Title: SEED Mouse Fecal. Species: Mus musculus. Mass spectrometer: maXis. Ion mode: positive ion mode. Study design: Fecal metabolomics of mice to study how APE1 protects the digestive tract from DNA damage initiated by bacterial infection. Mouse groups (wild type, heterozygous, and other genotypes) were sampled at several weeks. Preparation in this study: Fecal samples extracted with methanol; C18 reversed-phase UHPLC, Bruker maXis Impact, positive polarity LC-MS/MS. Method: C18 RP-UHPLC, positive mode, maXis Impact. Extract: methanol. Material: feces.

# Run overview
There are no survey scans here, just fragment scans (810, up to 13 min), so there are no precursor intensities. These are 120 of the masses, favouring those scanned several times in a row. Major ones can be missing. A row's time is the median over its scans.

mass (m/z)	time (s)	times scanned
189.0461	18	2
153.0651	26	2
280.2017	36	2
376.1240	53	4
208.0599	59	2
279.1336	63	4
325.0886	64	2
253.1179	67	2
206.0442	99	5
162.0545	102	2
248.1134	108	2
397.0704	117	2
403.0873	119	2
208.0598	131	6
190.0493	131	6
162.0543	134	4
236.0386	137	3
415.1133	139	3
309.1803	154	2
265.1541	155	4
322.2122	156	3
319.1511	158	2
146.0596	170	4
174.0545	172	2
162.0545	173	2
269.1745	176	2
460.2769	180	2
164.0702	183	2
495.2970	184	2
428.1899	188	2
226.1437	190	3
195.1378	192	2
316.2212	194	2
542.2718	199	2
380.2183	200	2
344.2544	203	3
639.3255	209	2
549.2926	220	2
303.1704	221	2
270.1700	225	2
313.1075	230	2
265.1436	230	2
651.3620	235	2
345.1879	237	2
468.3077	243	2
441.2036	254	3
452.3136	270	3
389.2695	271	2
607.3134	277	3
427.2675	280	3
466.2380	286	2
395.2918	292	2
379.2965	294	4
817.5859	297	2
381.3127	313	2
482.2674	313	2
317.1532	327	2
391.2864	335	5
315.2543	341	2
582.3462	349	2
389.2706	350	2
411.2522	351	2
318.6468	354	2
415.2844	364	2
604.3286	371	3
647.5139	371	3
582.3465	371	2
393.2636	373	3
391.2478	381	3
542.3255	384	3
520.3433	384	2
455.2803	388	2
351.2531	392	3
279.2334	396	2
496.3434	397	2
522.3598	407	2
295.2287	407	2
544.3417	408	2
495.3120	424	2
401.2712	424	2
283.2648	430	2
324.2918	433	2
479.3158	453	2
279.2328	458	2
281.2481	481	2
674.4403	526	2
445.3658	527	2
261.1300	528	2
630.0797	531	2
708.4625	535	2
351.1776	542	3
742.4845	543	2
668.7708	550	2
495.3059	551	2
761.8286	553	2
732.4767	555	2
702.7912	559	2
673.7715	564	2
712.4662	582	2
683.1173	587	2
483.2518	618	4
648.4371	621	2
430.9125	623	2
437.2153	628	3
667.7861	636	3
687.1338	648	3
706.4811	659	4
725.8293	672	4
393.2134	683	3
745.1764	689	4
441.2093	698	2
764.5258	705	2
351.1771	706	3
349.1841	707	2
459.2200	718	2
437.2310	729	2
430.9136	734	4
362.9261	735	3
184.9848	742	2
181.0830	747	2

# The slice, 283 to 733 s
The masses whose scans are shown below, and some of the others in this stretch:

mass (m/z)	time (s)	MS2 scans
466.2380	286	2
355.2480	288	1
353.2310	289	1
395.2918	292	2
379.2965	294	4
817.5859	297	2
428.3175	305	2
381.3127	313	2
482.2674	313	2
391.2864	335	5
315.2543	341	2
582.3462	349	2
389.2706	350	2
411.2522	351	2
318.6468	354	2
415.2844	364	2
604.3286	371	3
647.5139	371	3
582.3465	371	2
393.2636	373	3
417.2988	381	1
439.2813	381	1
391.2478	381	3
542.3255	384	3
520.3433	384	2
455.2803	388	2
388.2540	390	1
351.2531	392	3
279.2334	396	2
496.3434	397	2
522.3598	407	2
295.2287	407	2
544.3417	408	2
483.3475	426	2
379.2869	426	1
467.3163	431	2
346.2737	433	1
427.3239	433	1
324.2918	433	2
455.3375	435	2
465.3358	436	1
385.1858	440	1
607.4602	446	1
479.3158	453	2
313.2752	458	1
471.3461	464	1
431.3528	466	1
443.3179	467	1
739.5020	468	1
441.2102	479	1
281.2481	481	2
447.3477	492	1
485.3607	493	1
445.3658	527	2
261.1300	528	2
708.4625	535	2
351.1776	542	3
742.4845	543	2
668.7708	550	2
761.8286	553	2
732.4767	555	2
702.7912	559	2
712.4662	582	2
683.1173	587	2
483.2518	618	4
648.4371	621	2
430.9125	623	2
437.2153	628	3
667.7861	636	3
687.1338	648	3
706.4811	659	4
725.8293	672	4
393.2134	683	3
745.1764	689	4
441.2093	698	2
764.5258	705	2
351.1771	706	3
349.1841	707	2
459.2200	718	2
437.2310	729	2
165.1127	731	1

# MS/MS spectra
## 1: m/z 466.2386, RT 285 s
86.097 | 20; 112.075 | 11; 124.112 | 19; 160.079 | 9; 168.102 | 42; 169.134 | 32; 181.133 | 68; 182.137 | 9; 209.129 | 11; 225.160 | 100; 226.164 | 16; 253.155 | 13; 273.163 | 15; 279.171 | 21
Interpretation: C23H36N3O5S+; most likely C23H35N3O5S as [M+H]+. No structure assigned.
Peaks:
  86.097 = C5H12N+
  112.075 = C6H10NO+
  124.112 = C8H14N+
  160.079 = C7H14NOS+
  168.102 = C9H14NO2+
  169.134 = C9H17N2O+
  181.133 = C10H17N2O+
  209.129 = C11H17N2O2+
  225.160 = C12H21N2O2+
  253.155 = C13H21N2O3+

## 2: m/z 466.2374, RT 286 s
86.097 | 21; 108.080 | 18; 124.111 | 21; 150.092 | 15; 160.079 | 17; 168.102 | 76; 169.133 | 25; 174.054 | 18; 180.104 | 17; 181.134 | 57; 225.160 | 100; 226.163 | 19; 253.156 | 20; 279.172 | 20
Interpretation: C23H36N3O5S+; most likely C23H35N3O5S as [M+H]+. No structure assigned.
Peaks:
  86.097 = C5H12N+
  108.080 = C7H10N+
  124.111 = C8H14N+
  150.092 = C9H12NO+
  160.079 = C7H14NOS+
  168.102 = C9H14NO2+
  169.133 = C9H17N2O+
  174.054 = C10H8NO2+
  181.134 = C10H17N2O+
  225.160 = C12H21N2O2+

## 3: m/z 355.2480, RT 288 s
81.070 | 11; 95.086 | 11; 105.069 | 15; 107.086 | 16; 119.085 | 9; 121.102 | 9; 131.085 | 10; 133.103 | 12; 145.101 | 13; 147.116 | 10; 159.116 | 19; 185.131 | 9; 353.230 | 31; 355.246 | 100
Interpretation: The ion is C20H35O5+. This scan alone may not settle the call.
Peaks:
  81.070 = C6H9+
  95.086 = C7H11+
  105.069 = C8H9+
  107.086 = C8H11+
  119.085 = C9H11+
  121.102 = C9H13+
  131.085 = C10H11+
  133.103 = C10H13+
  145.101 = C11H13+
  147.116 = C11H15+
  159.116 = C12H15+
  185.131 = C14H17+
  355.246 = precursor

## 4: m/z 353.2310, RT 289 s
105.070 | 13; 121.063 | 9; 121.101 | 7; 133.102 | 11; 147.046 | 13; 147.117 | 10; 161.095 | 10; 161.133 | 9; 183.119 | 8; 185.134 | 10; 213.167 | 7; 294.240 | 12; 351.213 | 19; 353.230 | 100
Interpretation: Best ion formula, uncertain: C20H33O5+. This scan alone may not settle the call.
Peaks:
  105.070 = C8H9+
  121.063 = C8H9O+
  121.101 = C9H13+
  133.102 = C10H13+
  147.046 = C9H7O2+
  147.117 = C11H15+
  161.095 = C11H13O+ loss of C9H20O4
  161.133 = C12H17+ loss of C8H16O5
  183.119 = C14H15+
  185.134 = C14H17+
  353.230 = precursor

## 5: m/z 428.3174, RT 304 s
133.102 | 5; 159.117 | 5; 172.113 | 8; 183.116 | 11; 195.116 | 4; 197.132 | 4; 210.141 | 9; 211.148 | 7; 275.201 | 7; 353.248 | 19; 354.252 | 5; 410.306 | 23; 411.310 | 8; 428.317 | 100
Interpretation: Best ion formula, uncertain: C27H42NO3+.
Peaks:
  133.102 = C10H13+
  159.117 = C12H15+
  172.113 = C12H14N+
  183.116 = C14H15+
  195.116 = C15H15+
  197.132 = C15H17+
  211.148 = C16H19+
  275.201 = C18H27O2+ loss of C9H15NO
  353.248 = C24H33O2+ loss of C3H9NO
  410.306 = C27H40NO2+ loss of H2O
  428.317 = precursor

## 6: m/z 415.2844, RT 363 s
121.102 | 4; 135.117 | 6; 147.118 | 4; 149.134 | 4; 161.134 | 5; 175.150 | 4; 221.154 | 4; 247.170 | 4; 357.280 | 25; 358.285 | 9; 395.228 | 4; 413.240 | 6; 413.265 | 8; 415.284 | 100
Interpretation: C24H40O4, [M+Na]+: Deoxycholic acid or an isomer (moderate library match). CC(CCC(=O)O)C1CCC2C3CCC4CC(O)CCC4(C)C3CC(O)C12C Could also be ChenoDeoxyCholic acid (CC(CCC(=O)O)C1CCC2C3C(O)CC4CC(O)CCC4(C)C3CCC12C).
Peaks:
  121.102 = C9H13+
  135.117 = C10H15+
  147.118 = C11H15+
  149.134 = C11H17+
  161.134 = C12H17+
  175.150 = C13H19+
  415.284 = precursor

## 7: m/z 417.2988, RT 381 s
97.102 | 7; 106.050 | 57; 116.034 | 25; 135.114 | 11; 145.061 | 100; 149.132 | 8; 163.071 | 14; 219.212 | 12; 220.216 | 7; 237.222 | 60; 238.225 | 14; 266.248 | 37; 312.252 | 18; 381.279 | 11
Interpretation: C21H41N2O6+; most likely C21H40N2O6 as [M+H]+. No structure assigned.
Peaks:
  97.102 = C7H13+
  106.050 = C3H8NO3+
  116.034 = C4H6NO3+
  135.114 = C5H15N2O2+
  145.061 = C5H9N2O3+
  149.132 = C11H17+
  163.071 = C5H11N2O4+
  219.212 = C16H27+ loss of C5H14N2O6
  237.222 = C16H29O+ loss of C5H12N2O5
  266.248 = C17H32NO+ loss of C4H9NO5
  312.252 = C18H34NO3+ loss of C3H7NO3
  381.279 = C21H37N2O4+ loss of 2 H2O
Possible structures for C21H40N2O6 [M+H]+ (probability):
  CCCCCCCCCCCCCC(O)CC(=O)NCC(=O)NC(CO)C(=O)O (in silico) (0.13)
  CC(C)CCCCCCCCCCC(O)CC(=O)NCC(=O)NC(CO)C(=O)O (in silico) (0.07)
  something else (0.80)

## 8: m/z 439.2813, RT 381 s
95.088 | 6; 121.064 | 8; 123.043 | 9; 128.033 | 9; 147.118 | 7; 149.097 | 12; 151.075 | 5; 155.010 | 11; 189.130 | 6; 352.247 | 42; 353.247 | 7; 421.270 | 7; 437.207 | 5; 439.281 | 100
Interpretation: Appears at about the same time as scan 7, and the two masses fit one molecule, C21H40N2O6, as [M+H]+ there and [M+Na]+ here. The ion is then C21H40N2NaO6+.
Peaks:
  95.088 = C7H11+
  147.118 = C11H15+
  149.097 = C10H13O+
  353.247 = C19H33N2O4+
  421.270 = C21H38N2NaO5+ loss of H2O
  439.281 = precursor

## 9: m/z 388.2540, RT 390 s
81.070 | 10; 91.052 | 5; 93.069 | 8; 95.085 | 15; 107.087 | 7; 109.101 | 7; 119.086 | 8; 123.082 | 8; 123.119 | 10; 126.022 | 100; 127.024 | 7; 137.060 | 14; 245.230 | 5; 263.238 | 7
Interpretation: Tentative: FA 18:2 amide of taurine (C20H37NO4S, [M+H]+).
Peaks:
  81.070 = C6H9+
  93.069 = C7H9+
  95.085 = C7H11+
  107.087 = C8H11+
  109.101 = C8H13+
  119.086 = C9H11+
  123.082 = C8H11O+
  123.119 = C9H15+
  126.022 = C2H8NO3S+
  245.230 = C15H33S+ loss of C5H5NO4
  263.238 = C18H31O+ loss of C2H7NO3S

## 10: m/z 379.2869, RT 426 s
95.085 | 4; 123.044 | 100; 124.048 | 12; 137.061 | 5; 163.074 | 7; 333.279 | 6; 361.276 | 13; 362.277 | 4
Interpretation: The ion is C23H39O4+.
Peaks:
  123.044 = C7H7O2+
  137.061 = C8H9O2+
  163.074 = C10H11O2+
  333.279 = C22H37O2+ loss of CH2O2
  361.276 = C23H37O3+ loss of H2O

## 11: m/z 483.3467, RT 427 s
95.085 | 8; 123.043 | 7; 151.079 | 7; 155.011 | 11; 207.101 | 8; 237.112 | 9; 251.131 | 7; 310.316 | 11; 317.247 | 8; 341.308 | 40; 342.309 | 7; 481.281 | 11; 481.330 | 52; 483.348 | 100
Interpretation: No formula scored well. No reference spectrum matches.

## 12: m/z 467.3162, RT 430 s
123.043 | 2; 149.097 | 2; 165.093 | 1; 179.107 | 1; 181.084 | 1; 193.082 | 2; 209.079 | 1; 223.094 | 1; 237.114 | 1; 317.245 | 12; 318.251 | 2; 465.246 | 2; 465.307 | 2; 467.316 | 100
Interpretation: C28H44NaO4+; most likely C28H44O4 as [M+Na]+. No structure assigned. Another ion of the same compound would help confirm this.
Peaks:
  149.097 = C10H13O+
  165.093 = C10H13O2+
  179.107 = C11H15O2+
  181.084 = C8H14NaO3+
  193.082 = C9H14NaO3+
  237.114 = C13H17O4+
  467.316 = precursor

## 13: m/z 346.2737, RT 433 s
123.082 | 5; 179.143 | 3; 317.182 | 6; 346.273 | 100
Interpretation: Best ion formula, uncertain: C20H37NNaO2+. Another ion of the same compound would help confirm this.
Peaks:
  123.082 = C8H11O+
  346.273 = precursor

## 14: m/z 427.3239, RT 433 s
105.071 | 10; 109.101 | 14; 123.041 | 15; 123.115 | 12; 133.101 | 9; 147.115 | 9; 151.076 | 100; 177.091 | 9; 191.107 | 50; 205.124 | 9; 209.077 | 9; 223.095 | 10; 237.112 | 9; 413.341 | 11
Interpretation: Best ion formula, uncertain: C28H43O3+.
Peaks:
  105.071 = C8H9+
  109.101 = C8H13+
  133.101 = C10H13+
  151.076 = C9H11O2+
  177.091 = C11H13O2+
  191.107 = C12H15O2+
  205.124 = C13H17O2+

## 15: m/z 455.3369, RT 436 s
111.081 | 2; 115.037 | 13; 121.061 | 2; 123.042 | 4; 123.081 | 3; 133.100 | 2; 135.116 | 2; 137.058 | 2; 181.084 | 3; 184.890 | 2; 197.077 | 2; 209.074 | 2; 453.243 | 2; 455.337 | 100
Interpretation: Best ion formula, uncertain: C24H48NaO6+. This scan alone may not settle the call.
Peaks:
  111.081 = C7H11O+
  115.037 = C3H8NaO3+
  121.061 = C6H10NaO+
  123.081 = C8H11O+
  197.077 = C8H14NaO4+
  455.337 = precursor

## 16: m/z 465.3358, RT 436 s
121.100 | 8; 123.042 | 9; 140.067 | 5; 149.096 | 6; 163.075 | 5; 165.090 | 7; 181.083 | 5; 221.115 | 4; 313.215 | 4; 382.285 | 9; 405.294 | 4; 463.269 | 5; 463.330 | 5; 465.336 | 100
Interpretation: Best ion formula, uncertain: C24H50O6P+. This scan alone may not settle the call.

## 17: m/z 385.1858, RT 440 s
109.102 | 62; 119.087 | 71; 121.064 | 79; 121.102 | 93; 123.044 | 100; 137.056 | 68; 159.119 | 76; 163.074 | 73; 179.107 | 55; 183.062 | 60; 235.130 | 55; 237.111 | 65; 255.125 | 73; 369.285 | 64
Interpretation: Tentatively Artesunate, CC1CCC2C(C)C(OC(=O)CCC(=O)O)OC3OC4(C)CCC1C32OO4 or a related isomer (C19H28O8, [M+H]+). Likely class: Prenol lipids. This scan alone may not settle the call.
Peaks:
  109.102 = C8H13+
  119.087 = C9H11+
  121.064 = C8H9O+
  121.102 = C9H13+
  123.044 = C7H7O2+
  159.119 = C12H15+
  163.074 = C10H11O2+
  179.107 = C11H15O2+
  235.130 = C14H19O3+ loss of C5H10O5
  237.111 = C13H17O4+ loss of C6H12O4
  255.125 = C13H19O5+ loss of C6H10O3
Possible structures for C19H28O8 [M+H]+ (probability):
  Artesunate, CC1CCC2C(C)C(OC(=O)CCC(=O)O)OC3OC4(C)CCC1C32OO4 (0.27)
  CC1CCC2C(C)C(C(=O)OCCC(=O)O)OC3OC4(C)CCC1C32OO4 (0.08)
  CC1C(OC(=O)CCC(=O)O)OC2OC3(C)CCC4(OO3)C(C)CCC1C24 (0.05)
  something else (0.60)

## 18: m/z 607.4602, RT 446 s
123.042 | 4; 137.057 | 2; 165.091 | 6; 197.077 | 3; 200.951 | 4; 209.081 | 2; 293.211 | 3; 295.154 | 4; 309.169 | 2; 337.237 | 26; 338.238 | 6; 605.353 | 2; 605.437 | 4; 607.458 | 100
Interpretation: Best ion formula, uncertain: C34H64NaO7+. This scan alone may not settle the call.
Peaks:
  137.057 = C6H10NaO2+
  165.091 = C10H13O2+
  197.077 = C8H14NaO4+
  209.081 = C11H13O4+
  607.458 = precursor

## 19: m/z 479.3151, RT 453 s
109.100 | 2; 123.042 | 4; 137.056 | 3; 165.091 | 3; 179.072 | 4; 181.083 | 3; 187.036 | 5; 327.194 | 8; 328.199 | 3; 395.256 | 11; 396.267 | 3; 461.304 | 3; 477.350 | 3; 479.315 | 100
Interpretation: Mass differences fit H2O to 461.304. No formula scored well. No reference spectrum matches.

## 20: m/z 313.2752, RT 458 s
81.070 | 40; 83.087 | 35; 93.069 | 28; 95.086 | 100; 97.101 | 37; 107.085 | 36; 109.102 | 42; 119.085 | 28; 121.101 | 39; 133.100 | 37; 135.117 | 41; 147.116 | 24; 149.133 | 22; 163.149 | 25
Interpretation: Best ion formula, uncertain: C19H37O3+.
Peaks:
  81.070 = C6H9+
  83.087 = C6H11+
  93.069 = C7H9+
  95.086 = C7H11+
  97.101 = C7H13+
  107.085 = C8H11+
  109.102 = C8H13+
  119.085 = C9H11+
  121.101 = C9H13+
  133.100 = C10H13+
  135.117 = C10H15+
  147.116 = C11H15+
  149.133 = C11H17+
  163.149 = C12H19+

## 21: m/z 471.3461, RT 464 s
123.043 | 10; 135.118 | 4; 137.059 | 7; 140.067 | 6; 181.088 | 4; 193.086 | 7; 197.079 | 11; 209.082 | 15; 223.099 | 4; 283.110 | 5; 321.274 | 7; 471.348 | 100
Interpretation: Best ion formula, uncertain: C30H47O4+. This scan alone may not settle the call.
Peaks:
  123.043 = C7H7O2+
  135.118 = C10H15+
  137.059 = C8H9O2+
  181.088 = C10H13O3+
  193.086 = C11H13O3+
  197.079 = C10H13O4+
  209.082 = C11H13O4+
  223.099 = C12H15O4+
  471.348 = precursor

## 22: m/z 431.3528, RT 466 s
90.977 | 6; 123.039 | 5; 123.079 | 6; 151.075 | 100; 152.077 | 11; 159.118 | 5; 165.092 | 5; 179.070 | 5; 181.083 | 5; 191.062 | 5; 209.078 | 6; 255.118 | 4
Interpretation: C28H47O3+; most likely C28H46O3 as [M+H]+. No structure assigned.
Peaks:
  123.079 = C8H11O+
  151.075 = C9H11O2+
  159.118 = C12H15+
  165.092 = C10H13O2+
  179.070 = C10H11O3+
Possible structures for C28H46O3 [M+H]+ (probability):
  Cc1c(O)cc2c(c1C)OC(C)(CCCC(C)CCCC(C)CCCC(C)C=O)CC2 (in silico) (0.08)
  Cc1c(O)cc2c(c1C)OC(C)(CCCC(C)CCCC(C)CCCC(C)C)CC2=O (0.04)
  Cc1c(O)cc2c(c1C)OC(C)(CCCC(C)CCCC(C)CCC1OC1(C)C)CC2 (in silico) (0.03)
  something else (0.85)

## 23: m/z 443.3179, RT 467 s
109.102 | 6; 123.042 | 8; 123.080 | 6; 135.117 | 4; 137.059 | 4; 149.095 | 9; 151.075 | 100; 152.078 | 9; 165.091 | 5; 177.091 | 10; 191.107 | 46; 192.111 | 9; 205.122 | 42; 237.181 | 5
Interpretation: Tentatively CC(=CCCC1(C)CCc2c(C)c(O)cc(C)c2O1)CCC=C(C)CCCC(C)C(=O)O or a related isomer (C28H42O4, [M+H]+).
Peaks:
  109.102 = C8H13+
  123.080 = C8H11O+
  137.059 = C8H9O2+
  149.095 = C10H13O+
  151.075 = C9H11O2+
  165.091 = C10H13O2+
  177.091 = C11H13O2+
  191.107 = C12H15O2+
  205.122 = C13H17O2+
Possible structures for C28H42O4 [M+H]+ (probability):
  CC(=CCCC1(C)CCc2c(C)c(O)cc(C)c2O1)CCC=C(C)CCCC(C)C(=O)O (0.08)
  COc1cc(C)c2c(c1)CCC(C)(CCC=C(C)CCC=C(C)CCCC(C)C(=O)O)O2 (0.08)
  CC(=CCCC1(C)CCc2cc(O)c(C)c(C)c2O1)CCC=C(C)CCCC(C)C(=O)O (in silico) (0.07)
  COC(=O)C(C)CCCC(C)=CCCC(C)=CCCC1(C)CCc2cc(O)cc(C)c2O1 (0.04)
  something else (0.73)

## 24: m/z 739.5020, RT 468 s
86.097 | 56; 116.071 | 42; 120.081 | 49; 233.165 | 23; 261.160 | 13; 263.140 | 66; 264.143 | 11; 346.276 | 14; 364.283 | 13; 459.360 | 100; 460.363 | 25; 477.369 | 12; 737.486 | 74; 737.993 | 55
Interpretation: C42H67N4O7+; most likely C42H66N4O7 as [M+H]+. No structure assigned. Likely class: Carboxylic acids and derivatives. This scan alone may not settle the call.
Peaks:
  86.097 = C5H12N+
  116.071 = C5H10NO2+
  120.081 = C8H10N+
  233.165 = C14H21N2O+
  261.160 = C15H21N2O2+
  263.140 = C14H19N2O3+
  346.276 = C22H36NO2+

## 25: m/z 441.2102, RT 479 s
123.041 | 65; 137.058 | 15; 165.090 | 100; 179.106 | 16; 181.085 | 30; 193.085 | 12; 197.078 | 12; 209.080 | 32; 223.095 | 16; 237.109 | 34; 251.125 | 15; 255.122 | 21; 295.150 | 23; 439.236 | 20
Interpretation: Mass differences fit C6H10O4 to 295.150. No formula scored well. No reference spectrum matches.

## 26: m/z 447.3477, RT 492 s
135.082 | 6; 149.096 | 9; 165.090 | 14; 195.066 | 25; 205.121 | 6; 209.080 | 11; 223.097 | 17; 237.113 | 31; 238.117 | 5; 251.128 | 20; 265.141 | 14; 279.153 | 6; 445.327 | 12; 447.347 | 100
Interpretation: Best ion formula, uncertain: C28H47O4+.
Peaks:
  135.082 = C9H11O+
  149.096 = C10H13O+
  165.090 = C10H13O2+
  195.066 = C10H11O4+
  205.121 = C13H17O2+
  209.080 = C11H13O4+
  223.097 = C12H15O4+
  237.113 = C13H17O4+
  251.128 = C14H19O4+ loss of C14H28
  265.141 = C15H21O4+ loss of C13H26
  447.347 = precursor

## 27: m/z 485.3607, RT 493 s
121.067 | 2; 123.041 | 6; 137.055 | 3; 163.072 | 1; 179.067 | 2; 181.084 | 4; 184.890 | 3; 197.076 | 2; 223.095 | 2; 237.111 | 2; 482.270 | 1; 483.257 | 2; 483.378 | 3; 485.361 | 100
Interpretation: C29H50NaO4+; most likely C29H50O4 as [M+Na]+. No structure assigned. Another ion of the same compound would help confirm this.
Peaks:
  121.067 = C8H9O+
  123.041 = C5H8NaO2+
  163.072 = C8H12NaO2+
  179.067 = C8H12NaO3+
  197.076 = C8H14NaO4+
  485.361 = precursor

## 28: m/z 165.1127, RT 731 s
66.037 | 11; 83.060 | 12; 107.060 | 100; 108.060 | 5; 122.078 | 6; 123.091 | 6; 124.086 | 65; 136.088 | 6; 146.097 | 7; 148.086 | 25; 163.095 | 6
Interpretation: The ion is C8H13N4+.
Peaks:
  83.060 = C4H7N2+ loss of C4H6N2
  107.060 = C6H7N2+ loss of C2H6N2
  123.091 = C7H11N2+ loss of CH2N2
  124.086 = C6H10N3+ loss of C2H3N
  136.088 = C7H10N3+ loss of CH3N
  148.086 = C8H10N3+ loss of NH3

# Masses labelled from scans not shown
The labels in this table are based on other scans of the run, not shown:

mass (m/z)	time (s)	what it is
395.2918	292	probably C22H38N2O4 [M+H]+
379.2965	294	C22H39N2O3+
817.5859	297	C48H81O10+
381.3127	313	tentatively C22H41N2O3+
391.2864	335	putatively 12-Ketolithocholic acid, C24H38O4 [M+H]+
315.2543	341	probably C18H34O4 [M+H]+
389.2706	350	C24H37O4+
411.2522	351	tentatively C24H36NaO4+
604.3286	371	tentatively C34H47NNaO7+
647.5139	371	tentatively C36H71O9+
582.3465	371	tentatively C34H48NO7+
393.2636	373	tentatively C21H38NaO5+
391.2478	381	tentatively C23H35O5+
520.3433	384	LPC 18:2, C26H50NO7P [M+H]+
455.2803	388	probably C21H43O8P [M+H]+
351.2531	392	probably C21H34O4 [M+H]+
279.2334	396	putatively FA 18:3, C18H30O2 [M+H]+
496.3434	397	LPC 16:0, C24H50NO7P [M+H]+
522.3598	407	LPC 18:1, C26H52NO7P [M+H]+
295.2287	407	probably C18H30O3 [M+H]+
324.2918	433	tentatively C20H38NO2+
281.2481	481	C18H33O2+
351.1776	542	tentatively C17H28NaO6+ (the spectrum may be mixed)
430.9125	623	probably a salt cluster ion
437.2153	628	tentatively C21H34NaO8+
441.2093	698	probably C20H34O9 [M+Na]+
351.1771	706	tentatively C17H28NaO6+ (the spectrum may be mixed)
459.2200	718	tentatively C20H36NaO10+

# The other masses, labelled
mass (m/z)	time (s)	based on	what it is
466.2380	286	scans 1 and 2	probably C23H35N3O5S [M+H]+
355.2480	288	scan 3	probably C20H35O5+
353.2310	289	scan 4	tentatively C20H33O5+
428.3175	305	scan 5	tentatively C27H42NO3+
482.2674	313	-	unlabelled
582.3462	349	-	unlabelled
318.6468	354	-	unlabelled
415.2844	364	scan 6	tentatively Deoxycholic acid or an isomer, C24H40O4 [M+Na]+
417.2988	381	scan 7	probably C21H40N2O6 [M+H]+
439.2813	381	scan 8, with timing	probably [M+Na]+ of the molecule that gives 417.2988 (C21H40N2O6)
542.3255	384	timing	probably [M+Na]+ of the molecule that gives 520.3433 (LPC 18:2)
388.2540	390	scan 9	tentatively FA 18:2 amide of taurine or an isomer, C20H37NO4S [M+H]+
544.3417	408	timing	probably [M+Na]+ of the molecule that gives 522.3598 (LPC 18:1)
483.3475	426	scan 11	unlabelled
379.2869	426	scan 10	C23H39O4+
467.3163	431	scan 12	probably C28H44O4 [M+Na]+
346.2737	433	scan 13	tentatively C20H37NNaO2+
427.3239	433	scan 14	tentatively C28H43O3+
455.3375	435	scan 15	tentatively C24H48NaO6+
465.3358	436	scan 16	tentatively C24H50O6P+
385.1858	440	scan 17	tentatively Artesunate or an isomer, C19H28O8 [M+H]+
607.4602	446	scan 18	tentatively C34H64NaO7+
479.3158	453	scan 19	unlabelled
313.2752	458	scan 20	tentatively C19H37O3+
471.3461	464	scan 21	tentatively C30H47O4+
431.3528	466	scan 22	probably C28H46O3 [M+H]+
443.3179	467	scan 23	tentatively CC(=CCCC1(C)CCc2c(C)c(O)cc(C)c2O1)CCC=C(C)CCCC(C)C(=O)O or an isomer, C28H42O4 [M+H]+
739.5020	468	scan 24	probably C42H66N4O7 [M+H]+
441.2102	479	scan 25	unlabelled
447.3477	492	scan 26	tentatively C28H47O4+
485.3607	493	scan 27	probably C29H50O4 [M+Na]+
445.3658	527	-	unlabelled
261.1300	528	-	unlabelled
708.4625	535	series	likely a PEG-type polymer or detergent, in a series with steps of C2H4O
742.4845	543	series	likely a PEG-type polymer or detergent, in a series with steps of C2H4O
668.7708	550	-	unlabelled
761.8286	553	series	likely a PEG-type polymer or detergent, in a series with steps of C2H4O
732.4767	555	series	likely a PEG-type polymer or detergent, in a series with steps of C2H4O
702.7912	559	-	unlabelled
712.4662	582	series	likely a PEG-type polymer or detergent, in a series with steps of C2H4O
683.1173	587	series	likely a PEG-type polymer or detergent, in a series with steps of C2H4O
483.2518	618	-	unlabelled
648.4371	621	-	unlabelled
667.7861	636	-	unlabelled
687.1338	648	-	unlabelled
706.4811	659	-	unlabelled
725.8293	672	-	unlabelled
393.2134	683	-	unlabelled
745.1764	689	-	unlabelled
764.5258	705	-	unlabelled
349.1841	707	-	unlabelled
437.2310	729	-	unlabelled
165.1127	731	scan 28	C8H13N4+

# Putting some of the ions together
- At 381 s, 2 masses probably come from one molecule, C21H40N2O6: 417.2988 [M+H]+ and 439.2813 [M+Na]+.
- At 384 s, 2 masses probably come from one molecule, LPC 18:2 (C26H50NO7P): 520.3433 [M+H]+ and 542.3255 [M+Na]+.
- At 407 s, 2 masses probably come from one molecule, LPC 18:1 (C26H52NO7P): 522.3598 [M+H]+ and 544.3417 [M+Na]+.